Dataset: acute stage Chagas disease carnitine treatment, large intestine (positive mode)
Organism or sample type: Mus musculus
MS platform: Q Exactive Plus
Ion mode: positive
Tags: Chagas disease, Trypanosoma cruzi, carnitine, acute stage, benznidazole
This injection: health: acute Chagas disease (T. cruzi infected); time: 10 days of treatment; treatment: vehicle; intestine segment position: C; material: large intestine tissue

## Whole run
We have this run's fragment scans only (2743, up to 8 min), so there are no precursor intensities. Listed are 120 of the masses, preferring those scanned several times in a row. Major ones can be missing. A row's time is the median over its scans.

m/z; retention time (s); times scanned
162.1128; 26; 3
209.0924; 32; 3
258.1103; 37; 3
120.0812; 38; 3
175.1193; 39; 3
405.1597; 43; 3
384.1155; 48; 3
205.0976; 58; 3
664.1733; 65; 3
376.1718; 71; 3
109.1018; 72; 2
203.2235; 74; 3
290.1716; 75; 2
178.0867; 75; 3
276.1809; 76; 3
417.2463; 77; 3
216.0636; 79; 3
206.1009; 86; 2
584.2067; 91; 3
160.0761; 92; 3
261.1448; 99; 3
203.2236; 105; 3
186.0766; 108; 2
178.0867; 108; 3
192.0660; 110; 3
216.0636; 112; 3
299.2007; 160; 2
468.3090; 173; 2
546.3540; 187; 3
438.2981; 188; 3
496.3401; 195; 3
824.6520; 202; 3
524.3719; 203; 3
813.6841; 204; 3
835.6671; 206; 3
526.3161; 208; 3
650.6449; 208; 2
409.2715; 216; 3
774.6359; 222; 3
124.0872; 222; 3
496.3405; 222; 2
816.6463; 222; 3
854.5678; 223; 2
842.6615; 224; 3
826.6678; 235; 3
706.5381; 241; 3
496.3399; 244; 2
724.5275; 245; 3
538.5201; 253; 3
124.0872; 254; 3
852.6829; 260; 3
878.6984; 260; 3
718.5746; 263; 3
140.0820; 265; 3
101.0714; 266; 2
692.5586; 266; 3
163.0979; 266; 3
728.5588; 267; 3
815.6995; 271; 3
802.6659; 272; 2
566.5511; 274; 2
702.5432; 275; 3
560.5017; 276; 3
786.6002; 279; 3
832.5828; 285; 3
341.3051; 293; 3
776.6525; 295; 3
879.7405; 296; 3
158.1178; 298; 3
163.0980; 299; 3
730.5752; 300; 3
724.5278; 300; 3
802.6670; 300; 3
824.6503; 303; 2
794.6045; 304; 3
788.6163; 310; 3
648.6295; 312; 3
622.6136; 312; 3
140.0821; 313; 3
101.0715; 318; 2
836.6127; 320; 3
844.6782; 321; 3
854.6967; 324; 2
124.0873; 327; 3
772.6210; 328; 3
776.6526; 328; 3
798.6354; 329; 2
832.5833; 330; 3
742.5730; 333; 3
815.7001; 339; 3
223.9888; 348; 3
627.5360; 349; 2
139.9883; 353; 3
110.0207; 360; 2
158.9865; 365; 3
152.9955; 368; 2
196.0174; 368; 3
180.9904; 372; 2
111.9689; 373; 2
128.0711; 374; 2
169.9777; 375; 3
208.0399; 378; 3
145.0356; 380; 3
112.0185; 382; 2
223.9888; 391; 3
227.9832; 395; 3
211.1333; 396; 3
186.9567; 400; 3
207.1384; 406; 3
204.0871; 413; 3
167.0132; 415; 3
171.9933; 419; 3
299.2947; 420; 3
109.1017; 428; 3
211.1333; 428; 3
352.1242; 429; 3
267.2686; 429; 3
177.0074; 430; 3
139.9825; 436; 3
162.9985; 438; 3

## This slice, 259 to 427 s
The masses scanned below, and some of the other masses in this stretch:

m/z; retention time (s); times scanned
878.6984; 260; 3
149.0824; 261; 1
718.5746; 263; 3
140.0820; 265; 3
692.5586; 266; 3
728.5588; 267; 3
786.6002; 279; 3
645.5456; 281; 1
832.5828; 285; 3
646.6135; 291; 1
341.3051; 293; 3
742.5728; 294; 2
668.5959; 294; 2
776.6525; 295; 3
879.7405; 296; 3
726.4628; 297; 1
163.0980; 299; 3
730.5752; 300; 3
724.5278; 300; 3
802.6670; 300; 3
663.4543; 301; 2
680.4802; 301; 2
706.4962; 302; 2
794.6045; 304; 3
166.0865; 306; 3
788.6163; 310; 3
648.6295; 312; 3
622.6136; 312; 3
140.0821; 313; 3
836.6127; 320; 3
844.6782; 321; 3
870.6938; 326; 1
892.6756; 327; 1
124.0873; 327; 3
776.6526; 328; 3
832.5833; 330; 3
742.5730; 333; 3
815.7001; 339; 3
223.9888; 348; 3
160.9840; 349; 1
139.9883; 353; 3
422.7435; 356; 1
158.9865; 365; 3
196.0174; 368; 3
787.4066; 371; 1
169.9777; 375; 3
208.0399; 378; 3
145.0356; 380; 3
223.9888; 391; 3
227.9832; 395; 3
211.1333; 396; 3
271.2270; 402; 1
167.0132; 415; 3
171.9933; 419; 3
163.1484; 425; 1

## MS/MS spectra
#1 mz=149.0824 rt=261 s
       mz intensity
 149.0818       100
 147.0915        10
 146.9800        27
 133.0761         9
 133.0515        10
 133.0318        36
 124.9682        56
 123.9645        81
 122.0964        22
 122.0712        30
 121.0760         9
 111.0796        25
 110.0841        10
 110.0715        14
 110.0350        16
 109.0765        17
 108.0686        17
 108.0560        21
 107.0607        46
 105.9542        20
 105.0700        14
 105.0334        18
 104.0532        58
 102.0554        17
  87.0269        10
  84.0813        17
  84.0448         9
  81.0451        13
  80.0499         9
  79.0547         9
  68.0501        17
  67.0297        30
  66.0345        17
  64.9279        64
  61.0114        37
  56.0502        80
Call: Tentative composition C7H9N4+.

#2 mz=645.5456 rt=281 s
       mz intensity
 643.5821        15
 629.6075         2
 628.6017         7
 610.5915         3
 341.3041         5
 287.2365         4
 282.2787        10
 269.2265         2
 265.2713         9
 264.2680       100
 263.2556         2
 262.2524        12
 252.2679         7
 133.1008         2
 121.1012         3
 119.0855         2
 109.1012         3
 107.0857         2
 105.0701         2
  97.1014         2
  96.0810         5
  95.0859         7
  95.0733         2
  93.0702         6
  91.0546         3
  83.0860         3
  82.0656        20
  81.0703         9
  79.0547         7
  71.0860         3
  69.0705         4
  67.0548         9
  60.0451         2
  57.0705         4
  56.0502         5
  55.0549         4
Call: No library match. No formula scored well. Fragments with one fitting formula: 95.0859 C7H11+, 93.0702 C7H9+, 82.0656 C5H8N+, 81.0703 C6H9+, 79.0547 C6H7+, 67.0548 C5H7+.

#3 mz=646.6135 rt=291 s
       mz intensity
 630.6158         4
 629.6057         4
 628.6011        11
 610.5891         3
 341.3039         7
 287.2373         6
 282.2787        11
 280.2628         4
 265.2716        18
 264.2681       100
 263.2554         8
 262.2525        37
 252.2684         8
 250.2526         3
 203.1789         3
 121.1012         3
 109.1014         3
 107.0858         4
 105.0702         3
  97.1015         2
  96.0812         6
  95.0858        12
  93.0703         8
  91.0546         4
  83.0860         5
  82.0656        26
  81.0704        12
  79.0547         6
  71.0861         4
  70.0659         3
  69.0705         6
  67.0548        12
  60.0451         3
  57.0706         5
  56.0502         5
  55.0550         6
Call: [M+H]+ of Cer 42:3;O2, C42H79NO3 (rule-based lipid annotation).
Fragment ions: 55.0550 C4H7+ | 56.0502 C3H6N+ | 57.0706 C4H9+ | 67.0548 C5H7+ | 69.0705 C5H9+ | 71.0861 C5H11+ | 79.0547 C6H7+ | 81.0704 C6H9+ | 82.0656 C5H8N+ | 83.0860 C6H11+ | 91.0546 C7H7+ | 93.0703 C7H9+ | 95.0858 C7H11+ | 96.0812 C6H10N+ | 252.2684 C17H34N+ | 262.2525 C18H32N+ | 264.2681 C18H34N+ | 282.2787 C18H36NO+ | 287.2373 C20H31O+

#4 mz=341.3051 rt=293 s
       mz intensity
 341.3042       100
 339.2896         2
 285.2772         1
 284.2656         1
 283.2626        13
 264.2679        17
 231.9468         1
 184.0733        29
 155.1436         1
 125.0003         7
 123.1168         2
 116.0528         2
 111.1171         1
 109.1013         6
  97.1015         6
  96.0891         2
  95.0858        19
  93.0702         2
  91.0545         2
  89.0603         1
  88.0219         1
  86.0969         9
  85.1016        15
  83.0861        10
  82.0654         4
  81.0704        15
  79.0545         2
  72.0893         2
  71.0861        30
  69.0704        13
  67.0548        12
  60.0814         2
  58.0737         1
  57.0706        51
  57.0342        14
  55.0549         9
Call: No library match. No formula scored well. Fragments with one fitting formula: 109.1013 C8H13+, 97.1015 C7H13+, 95.0858 C7H11+, 86.0969 C5H12N+, 85.1016 C6H13+, 83.0861 C6H11+, 82.0654 C5H8N+, 81.0704 C6H9+, 71.0861 C5H11+, 69.0704 C5H9+, 67.0548 C5H7+, 57.0706 C4H9+, 57.0342 C3H5O+, 55.0549 C4H7+.

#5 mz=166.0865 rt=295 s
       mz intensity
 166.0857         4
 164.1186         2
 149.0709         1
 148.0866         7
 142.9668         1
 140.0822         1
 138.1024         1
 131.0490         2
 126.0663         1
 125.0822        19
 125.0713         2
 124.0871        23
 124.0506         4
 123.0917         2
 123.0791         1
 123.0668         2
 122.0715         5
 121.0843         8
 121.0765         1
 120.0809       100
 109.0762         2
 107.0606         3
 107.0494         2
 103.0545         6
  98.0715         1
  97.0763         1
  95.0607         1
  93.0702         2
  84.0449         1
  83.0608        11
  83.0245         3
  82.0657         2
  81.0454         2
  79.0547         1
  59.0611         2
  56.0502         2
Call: Likely Phenylalanine, NC(Cc1ccccc1)C(=O)O (C9H11NO2, [M+H]+). Class: Carboxylic acids and derivatives.
Chance of each structure for C9H11NO2 [M+H]+: Phenylalanine, NC(Cc1ccccc1)C(=O)O (0.88) | other (0.12)
Fragment ions: 103.0545 C8H7+ | 120.0809 C8H10N+ phenylalanine immonium | 166.0857 C9H12NO2+ precursor

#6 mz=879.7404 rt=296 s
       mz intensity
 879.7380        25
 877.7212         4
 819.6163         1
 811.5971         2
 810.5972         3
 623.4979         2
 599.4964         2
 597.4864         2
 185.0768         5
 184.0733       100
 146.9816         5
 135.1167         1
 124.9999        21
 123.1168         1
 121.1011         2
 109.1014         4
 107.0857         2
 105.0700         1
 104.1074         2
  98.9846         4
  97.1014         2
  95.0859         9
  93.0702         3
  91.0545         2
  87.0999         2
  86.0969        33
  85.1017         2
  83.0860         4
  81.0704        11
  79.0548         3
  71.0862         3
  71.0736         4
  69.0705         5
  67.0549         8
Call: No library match. No formula scored well. Fragments with one fitting formula: 95.0859 C7H11+, 86.0969 C5H12N+, 81.0704 C6H9+, 67.0549 C5H7+.

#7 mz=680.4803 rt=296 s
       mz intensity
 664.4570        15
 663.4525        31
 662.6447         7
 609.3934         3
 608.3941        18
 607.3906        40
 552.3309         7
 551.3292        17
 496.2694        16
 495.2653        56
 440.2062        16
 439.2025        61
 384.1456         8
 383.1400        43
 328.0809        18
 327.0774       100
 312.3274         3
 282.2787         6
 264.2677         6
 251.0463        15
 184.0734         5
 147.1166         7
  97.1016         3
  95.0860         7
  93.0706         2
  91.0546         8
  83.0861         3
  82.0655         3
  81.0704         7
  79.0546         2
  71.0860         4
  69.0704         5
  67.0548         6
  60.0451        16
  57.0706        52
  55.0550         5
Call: Likely Tris(2,4-di-tert-butylphenyl)phosphate, CC(C)(C)c1ccc(OP(=O)(Oc2ccc(C(C)(C)C)cc2C(C)(C)C)Oc2ccc(C(C)(C)C)cc2C(C)(C)C)c(C(C)(C)C)c1 (C42H63O4P, [M+NH4]+). Class: Organic phosphoric acids and derivatives.
Chance of each structure for C42H63O4P [M+NH4]+: Tris(2,4-di-tert-butylphenyl)phosphate, CC(C)(C)c1ccc(OP(=O)(Oc2ccc(C(C)(C)C)cc2C(C)(C)C)Oc2ccc(C(C)(C)C)cc2C(C)(C)C)c(C(C)(C)C)c1 (0.72) | other (0.28)
Fragment ions: 55.0550 C4H7+ | 57.0706 C4H9+ from *C(C)(C)C | 67.0548 C5H7+ | 69.0704 C5H9+ | 71.0860 C5H11+ | 81.0704 C6H9+ | 91.0546 C7H7+ | 95.0860 C7H11+ | 147.1166 C11H15+ | 184.0734 C5H15NO4P+ | 251.0463 C12H12O4P+ | 282.2787 C18H36NO+ | 327.0774 C18H16O4P+ | 383.1400 C22H24O4P+ | 439.2025 C26H32O4P+ | 495.2653 C30H40O4P+ | 551.3292 C34H48O4P+ | 607.3906 C38H56O4P+ | 663.4525 C42H64O4P+

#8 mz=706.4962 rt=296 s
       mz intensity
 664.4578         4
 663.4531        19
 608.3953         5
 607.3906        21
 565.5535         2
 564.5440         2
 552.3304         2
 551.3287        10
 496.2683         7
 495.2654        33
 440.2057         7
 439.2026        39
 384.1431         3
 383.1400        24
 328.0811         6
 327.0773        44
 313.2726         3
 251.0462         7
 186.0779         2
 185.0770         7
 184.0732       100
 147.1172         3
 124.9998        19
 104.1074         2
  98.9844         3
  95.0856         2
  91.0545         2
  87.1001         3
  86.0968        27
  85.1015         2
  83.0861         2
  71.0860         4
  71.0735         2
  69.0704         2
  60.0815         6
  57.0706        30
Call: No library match. Ranked ion formulas (unconfirmed): C37H74NO7P2+, score 0.17. Fragments with one fitting formula: 86.0968 C5H12N+, 60.0815 C3H10N+, 57.0706 C4H9+.

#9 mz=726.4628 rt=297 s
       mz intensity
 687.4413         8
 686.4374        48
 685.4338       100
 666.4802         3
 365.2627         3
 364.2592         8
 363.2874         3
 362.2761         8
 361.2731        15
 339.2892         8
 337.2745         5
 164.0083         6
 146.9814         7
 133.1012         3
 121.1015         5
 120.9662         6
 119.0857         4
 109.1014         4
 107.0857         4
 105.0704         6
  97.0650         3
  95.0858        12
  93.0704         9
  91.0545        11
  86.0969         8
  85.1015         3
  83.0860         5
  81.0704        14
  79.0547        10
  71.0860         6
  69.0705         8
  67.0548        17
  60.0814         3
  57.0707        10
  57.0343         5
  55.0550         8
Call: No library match. No formula scored well. Fragments with one fitting formula: 105.0704 C8H9+, 95.0858 C7H11+, 93.0704 C7H9+, 91.0545 C7H7+, 86.0969 C5H12N+, 83.0860 C6H11+, 81.0704 C6H9+, 79.0547 C6H7+, 71.0860 C5H11+, 69.0705 C5H9+, 67.0548 C5H7+, 57.0707 C4H9+, 55.0550 C4H7+.

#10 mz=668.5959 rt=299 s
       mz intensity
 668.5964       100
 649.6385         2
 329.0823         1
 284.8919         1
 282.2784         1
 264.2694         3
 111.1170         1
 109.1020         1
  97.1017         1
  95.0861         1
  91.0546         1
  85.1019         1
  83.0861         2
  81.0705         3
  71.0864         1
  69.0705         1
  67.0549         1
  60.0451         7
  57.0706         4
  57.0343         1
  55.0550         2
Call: Comes out with scan 3, and together they fit one molecule, C42H79NO3, as [M+H]+ there and [M+Na]+ here. The ion is then C42H79NNaO3+.
Fragment ions: 55.0550 C4H7+ | 57.0343 C3H5O+ | 57.0706 C4H9+ | 60.0451 C2H6NO+ | 67.0549 C5H7+ | 69.0705 C5H9+ | 71.0864 C5H11+ | 81.0705 C6H9+ | 83.0861 C6H11+ | 85.1019 C6H13+ | 91.0546 C7H7+ | 95.0861 C7H11+ | 97.1017 C7H13+ | 109.1020 C8H13+ | 111.1170 C8H15+ | 264.2694 C18H34N+ | 668.5964 C42H79NNaO3+ precursor

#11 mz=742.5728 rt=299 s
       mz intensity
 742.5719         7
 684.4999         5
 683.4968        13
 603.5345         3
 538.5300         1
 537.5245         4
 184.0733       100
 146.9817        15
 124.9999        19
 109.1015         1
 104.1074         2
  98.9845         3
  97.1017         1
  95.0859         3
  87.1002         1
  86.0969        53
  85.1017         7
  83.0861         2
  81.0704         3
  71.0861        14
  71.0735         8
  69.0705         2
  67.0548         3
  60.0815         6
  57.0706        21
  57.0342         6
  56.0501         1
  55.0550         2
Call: Tentative composition C40H82NNaO7P+.
Fragment ions: 57.0342 C3H5O+ | 57.0706 C4H9+ | 60.0815 C3H10N+ | 71.0861 C5H11+ | 85.1017 C6H13+ | 86.0969 C5H12N+ | 146.9817 C2H5NaO4P+ | 742.5719 C40H82NNaO7P+ precursor

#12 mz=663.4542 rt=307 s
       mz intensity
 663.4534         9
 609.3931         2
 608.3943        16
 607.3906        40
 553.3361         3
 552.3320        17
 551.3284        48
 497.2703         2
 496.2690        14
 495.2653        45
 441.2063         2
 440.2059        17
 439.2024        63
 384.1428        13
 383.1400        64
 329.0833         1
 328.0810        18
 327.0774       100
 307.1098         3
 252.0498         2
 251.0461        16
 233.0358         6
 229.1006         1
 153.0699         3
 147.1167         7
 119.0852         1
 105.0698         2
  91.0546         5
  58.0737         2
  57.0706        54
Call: Elutes with scan 7, and the two masses fit one molecule, C42H63O4P, as [M+NH4]+ there and [M+H]+ here. C42H63O4P, [M+H]+: Tris(2,4-di-tert-butylphenyl)phosphate or an isomer (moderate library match). CC(C)(C)c1ccc(OP(=O)(Oc2ccc(C(C)(C)C)cc2C(C)(C)C)Oc2ccc(C(C)(C)C)cc2C(C)(C)C)c(C(C)(C)C)c1. Compound class: Organic acids and derivatives > Organic phosphoric acids and derivatives.
Fragment ions: 327.0774 C18H16O4P+ | 383.1400 C22H24O4P+ | 439.2024 C26H32O4P+ | 495.2653 C30H40O4P+ | 551.3284 C34H48O4P+ | 607.3906 C38H56O4P+ | 663.4534 C42H64O4P+ precursor

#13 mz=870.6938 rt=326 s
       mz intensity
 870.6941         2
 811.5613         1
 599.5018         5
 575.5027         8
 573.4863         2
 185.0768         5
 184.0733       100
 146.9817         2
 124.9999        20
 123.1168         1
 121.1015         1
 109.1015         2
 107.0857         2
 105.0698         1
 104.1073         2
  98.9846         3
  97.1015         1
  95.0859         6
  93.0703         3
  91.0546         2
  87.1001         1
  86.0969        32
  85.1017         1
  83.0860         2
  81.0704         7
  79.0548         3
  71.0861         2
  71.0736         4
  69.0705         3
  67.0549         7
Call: Likely formula C50H96NO8P ([M+H]+, ion C50H97NO8P+). Class: Glycerophospholipids. This scan alone may not settle the call.
Fragment ions: 67.0549 C5H7+ | 81.0704 C6H9+ | 86.0969 C5H12N+ | 95.0859 C7H11+ | 124.9999 C2H6O4P+ | 184.0733 C5H15NO4P+ | 575.5027 C37H67O4+ | 870.6941 C50H97NO8P+ precursor

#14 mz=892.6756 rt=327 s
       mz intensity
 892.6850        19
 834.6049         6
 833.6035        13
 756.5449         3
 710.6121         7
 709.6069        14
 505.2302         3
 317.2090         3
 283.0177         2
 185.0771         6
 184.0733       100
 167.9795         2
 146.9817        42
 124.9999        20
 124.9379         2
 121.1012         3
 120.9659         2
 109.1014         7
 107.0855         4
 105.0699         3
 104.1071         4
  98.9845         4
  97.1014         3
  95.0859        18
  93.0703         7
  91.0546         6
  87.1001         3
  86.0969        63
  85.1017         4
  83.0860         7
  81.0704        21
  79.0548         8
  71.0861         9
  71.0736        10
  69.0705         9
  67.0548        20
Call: Elutes with scan 13, and the two masses fit one molecule, C50H96NO8P, as [M+H]+ there and [M+Na]+ here. So this ion is probably C50H96NNaO8P+.
Fragment ions: 67.0548 C5H7+ | 69.0705 C5H9+ | 71.0861 C5H11+ | 79.0548 C6H7+ | 81.0704 C6H9+ | 83.0860 C6H11+ | 85.1017 C6H13+ | 86.0969 C5H12N+ | 91.0546 C7H7+ | 93.0703 C7H9+ | 95.0859 C7H11+ | 107.0855 C8H11+ | 109.1014 C8H13+ | 146.9817 C2H5NaO4P+ | 833.6035 C47H87NaO8P+ | 892.6850 C50H96NNaO8P+ precursor

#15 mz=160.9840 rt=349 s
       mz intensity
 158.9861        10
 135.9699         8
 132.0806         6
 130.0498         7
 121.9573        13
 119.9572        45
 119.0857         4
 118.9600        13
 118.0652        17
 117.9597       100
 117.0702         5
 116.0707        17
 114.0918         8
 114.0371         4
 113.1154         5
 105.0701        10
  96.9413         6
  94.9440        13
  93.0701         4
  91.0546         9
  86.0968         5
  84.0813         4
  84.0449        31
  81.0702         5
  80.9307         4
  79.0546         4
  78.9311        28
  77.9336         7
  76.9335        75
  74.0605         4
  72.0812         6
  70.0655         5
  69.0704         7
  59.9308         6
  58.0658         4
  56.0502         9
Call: Reads as inorganic or metal-containing ion. This scan alone may not settle the call.

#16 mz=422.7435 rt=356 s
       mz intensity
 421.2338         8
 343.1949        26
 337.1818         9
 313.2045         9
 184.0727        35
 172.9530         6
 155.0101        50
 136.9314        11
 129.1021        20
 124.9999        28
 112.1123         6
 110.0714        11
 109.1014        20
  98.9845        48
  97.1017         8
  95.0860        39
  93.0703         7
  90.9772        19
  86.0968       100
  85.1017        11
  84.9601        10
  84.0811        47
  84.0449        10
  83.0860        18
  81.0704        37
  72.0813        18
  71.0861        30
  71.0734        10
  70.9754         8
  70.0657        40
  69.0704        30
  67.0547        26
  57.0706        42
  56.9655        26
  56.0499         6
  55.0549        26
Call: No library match. No formula scored well. Fragments with one fitting formula: 112.1123 C7H14N+, 110.0714 C5H8N3+, 109.1014 C8H13+, 97.1017 C7H13+, 95.0860 C7H11+, 93.0703 C7H9+, 86.0968 C5H12N+, 85.1017 C6H13+, 84.0811 C5H10N+, 84.0449 C4H6NO+, 83.0860 C6H11+, 81.0704 C6H9+, 72.0813 C4H10N+, 71.0861 C5H11+, 70.0657 C4H8N+, 69.0704 C5H9+, 67.0547 C5H7+, 57.0706 C4H9+, 56.0499 C3H6N+, 55.0549 C4H7+.

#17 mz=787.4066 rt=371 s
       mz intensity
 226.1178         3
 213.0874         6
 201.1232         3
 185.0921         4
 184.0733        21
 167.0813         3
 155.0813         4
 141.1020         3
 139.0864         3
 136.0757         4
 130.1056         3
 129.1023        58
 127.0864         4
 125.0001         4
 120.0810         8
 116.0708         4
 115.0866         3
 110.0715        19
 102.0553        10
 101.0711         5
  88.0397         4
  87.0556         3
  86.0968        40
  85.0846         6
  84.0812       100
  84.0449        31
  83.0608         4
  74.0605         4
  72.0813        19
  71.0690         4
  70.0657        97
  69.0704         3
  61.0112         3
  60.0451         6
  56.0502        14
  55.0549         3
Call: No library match. No formula scored well. Fragments with one fitting formula: 120.0810 C8H10N+, 110.0715 C5H8N3+, 102.0553 C4H8NO2+, 86.0968 C5H12N+, 84.0812 C5H10N+, 84.0449 C4H6NO+, 72.0813 C4H10N+, 70.0657 C4H8N+, 60.0451 C2H6NO+, 56.0502 C3H6N+.

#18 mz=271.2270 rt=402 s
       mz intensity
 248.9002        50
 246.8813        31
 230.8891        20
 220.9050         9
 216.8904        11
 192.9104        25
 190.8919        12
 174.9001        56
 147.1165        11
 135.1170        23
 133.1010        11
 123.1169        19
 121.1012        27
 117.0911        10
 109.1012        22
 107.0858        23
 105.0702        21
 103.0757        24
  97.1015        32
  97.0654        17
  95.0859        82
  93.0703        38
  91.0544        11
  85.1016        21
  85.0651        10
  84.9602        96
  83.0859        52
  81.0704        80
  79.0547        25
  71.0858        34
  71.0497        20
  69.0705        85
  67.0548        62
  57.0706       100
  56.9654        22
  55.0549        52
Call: Tentative composition C16H31O3+.
Fragment ions: 55.0549 C4H7+ | 57.0706 C4H9+ | 67.0548 C5H7+ | 69.0705 C5H9+ | 71.0497 C4H7O+ | 71.0858 C5H11+ | 79.0547 C6H7+ | 81.0704 C6H9+ | 83.0859 C6H11+ | 85.0651 C5H9O+ | 85.1016 C6H13+ | 91.0544 C7H7+ | 93.0703 C7H9+ | 95.0859 C7H11+ | 97.0654 C6H9O+ | 97.1015 C7H13+ | 103.0757 C5H11O2+ | 105.0702 C8H9+ | 107.0858 C8H11+ | 109.1012 C8H13+ | 117.0911 C6H13O2+ | 121.1012 C9H13+ | 123.1169 C9H15+ | 133.1010 C10H13+ | 135.1170 C10H15+ | 147.1165 C11H15+

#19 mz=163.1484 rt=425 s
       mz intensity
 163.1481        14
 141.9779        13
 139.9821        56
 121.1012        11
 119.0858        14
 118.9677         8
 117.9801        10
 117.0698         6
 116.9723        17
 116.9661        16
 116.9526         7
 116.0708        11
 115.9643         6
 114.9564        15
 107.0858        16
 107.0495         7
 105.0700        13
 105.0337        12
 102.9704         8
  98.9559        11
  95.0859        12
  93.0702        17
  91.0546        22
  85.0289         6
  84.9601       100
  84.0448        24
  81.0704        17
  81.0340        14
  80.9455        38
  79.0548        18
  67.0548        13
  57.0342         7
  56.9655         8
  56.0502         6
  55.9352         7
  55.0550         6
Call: Tentative composition C12H19+. Much of the strong signal is not assigned to this ion.

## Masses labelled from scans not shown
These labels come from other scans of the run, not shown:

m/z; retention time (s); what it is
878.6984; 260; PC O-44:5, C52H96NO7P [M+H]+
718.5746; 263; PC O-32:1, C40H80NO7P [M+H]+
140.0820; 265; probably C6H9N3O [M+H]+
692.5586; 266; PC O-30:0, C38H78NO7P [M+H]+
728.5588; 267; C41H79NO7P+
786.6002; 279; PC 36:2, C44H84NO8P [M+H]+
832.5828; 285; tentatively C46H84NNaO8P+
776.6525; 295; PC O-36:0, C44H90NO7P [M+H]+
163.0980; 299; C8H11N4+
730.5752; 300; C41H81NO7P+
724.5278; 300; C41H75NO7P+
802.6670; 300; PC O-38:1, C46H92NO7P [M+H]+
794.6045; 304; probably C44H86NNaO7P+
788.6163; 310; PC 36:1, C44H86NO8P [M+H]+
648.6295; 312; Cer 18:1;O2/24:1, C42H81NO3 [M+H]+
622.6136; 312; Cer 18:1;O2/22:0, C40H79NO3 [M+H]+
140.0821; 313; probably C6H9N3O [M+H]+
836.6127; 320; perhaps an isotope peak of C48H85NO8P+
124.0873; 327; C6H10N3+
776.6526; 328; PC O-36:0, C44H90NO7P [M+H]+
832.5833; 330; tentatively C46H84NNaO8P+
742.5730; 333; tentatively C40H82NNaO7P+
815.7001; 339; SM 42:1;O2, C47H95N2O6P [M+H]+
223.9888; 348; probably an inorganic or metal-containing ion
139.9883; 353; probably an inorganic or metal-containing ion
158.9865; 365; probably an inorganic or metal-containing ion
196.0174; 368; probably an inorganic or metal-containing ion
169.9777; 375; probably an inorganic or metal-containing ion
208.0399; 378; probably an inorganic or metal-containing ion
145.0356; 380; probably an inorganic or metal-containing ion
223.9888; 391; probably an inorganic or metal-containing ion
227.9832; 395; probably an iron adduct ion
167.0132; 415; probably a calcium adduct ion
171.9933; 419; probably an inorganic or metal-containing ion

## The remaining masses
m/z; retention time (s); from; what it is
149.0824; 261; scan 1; tentatively C7H9N4+
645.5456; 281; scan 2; unknown
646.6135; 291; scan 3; Cer 42:3;O2, C42H79NO3 [M+H]+
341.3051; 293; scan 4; unknown
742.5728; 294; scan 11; tentatively C40H82NNaO7P+
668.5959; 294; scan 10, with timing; probably [M+Na]+ of the molecule that gives 646.6135 (Cer 42:3;O2)
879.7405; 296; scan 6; unknown
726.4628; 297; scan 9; unknown
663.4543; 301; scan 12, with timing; probably [M+H]+ of the molecule that gives 680.4802 (likely Tris(2,4-di-tert-butylphenyl)phosphate), usually a lab contaminant
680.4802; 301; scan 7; likely Tris(2,4-di-tert-butylphenyl)phosphate, C42H63O4P [M+NH4]+, usually a lab contaminant
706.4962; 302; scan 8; unknown
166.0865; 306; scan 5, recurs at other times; likely Phenylalanine, C9H11NO2 [M+H]+ (perhaps background, or a peak's tail)
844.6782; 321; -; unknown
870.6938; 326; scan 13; probably C50H96NO8P [M+H]+
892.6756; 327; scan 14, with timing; probably [M+Na]+ of the molecule that gives 870.6938 (C50H96NO8P)
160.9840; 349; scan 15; probably an inorganic or metal-containing ion
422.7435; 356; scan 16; unknown
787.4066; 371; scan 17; unknown
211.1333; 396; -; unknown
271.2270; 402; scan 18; tentatively C16H31O3+
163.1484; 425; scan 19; tentatively C12H19+ (the spectrum may be mixed)

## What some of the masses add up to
- At 291 s, 2 masses probably come from one molecule, Cer 42:3;O2 (C42H79NO3): 646.6135 [M+H]+ and 668.5959 [M+Na]+.
- At 301 s, 2 masses probably come from one molecule, likely Tris(2,4-di-tert-butylphenyl)phosphate (C42H63O4P), usually a lab contaminant: 680.4802 [M+NH4]+ and 663.4543 [M+H]+.
- At 326 s, 2 masses probably come from one molecule, C50H96NO8P: 870.6938 [M+H]+ and 892.6756 [M+Na]+.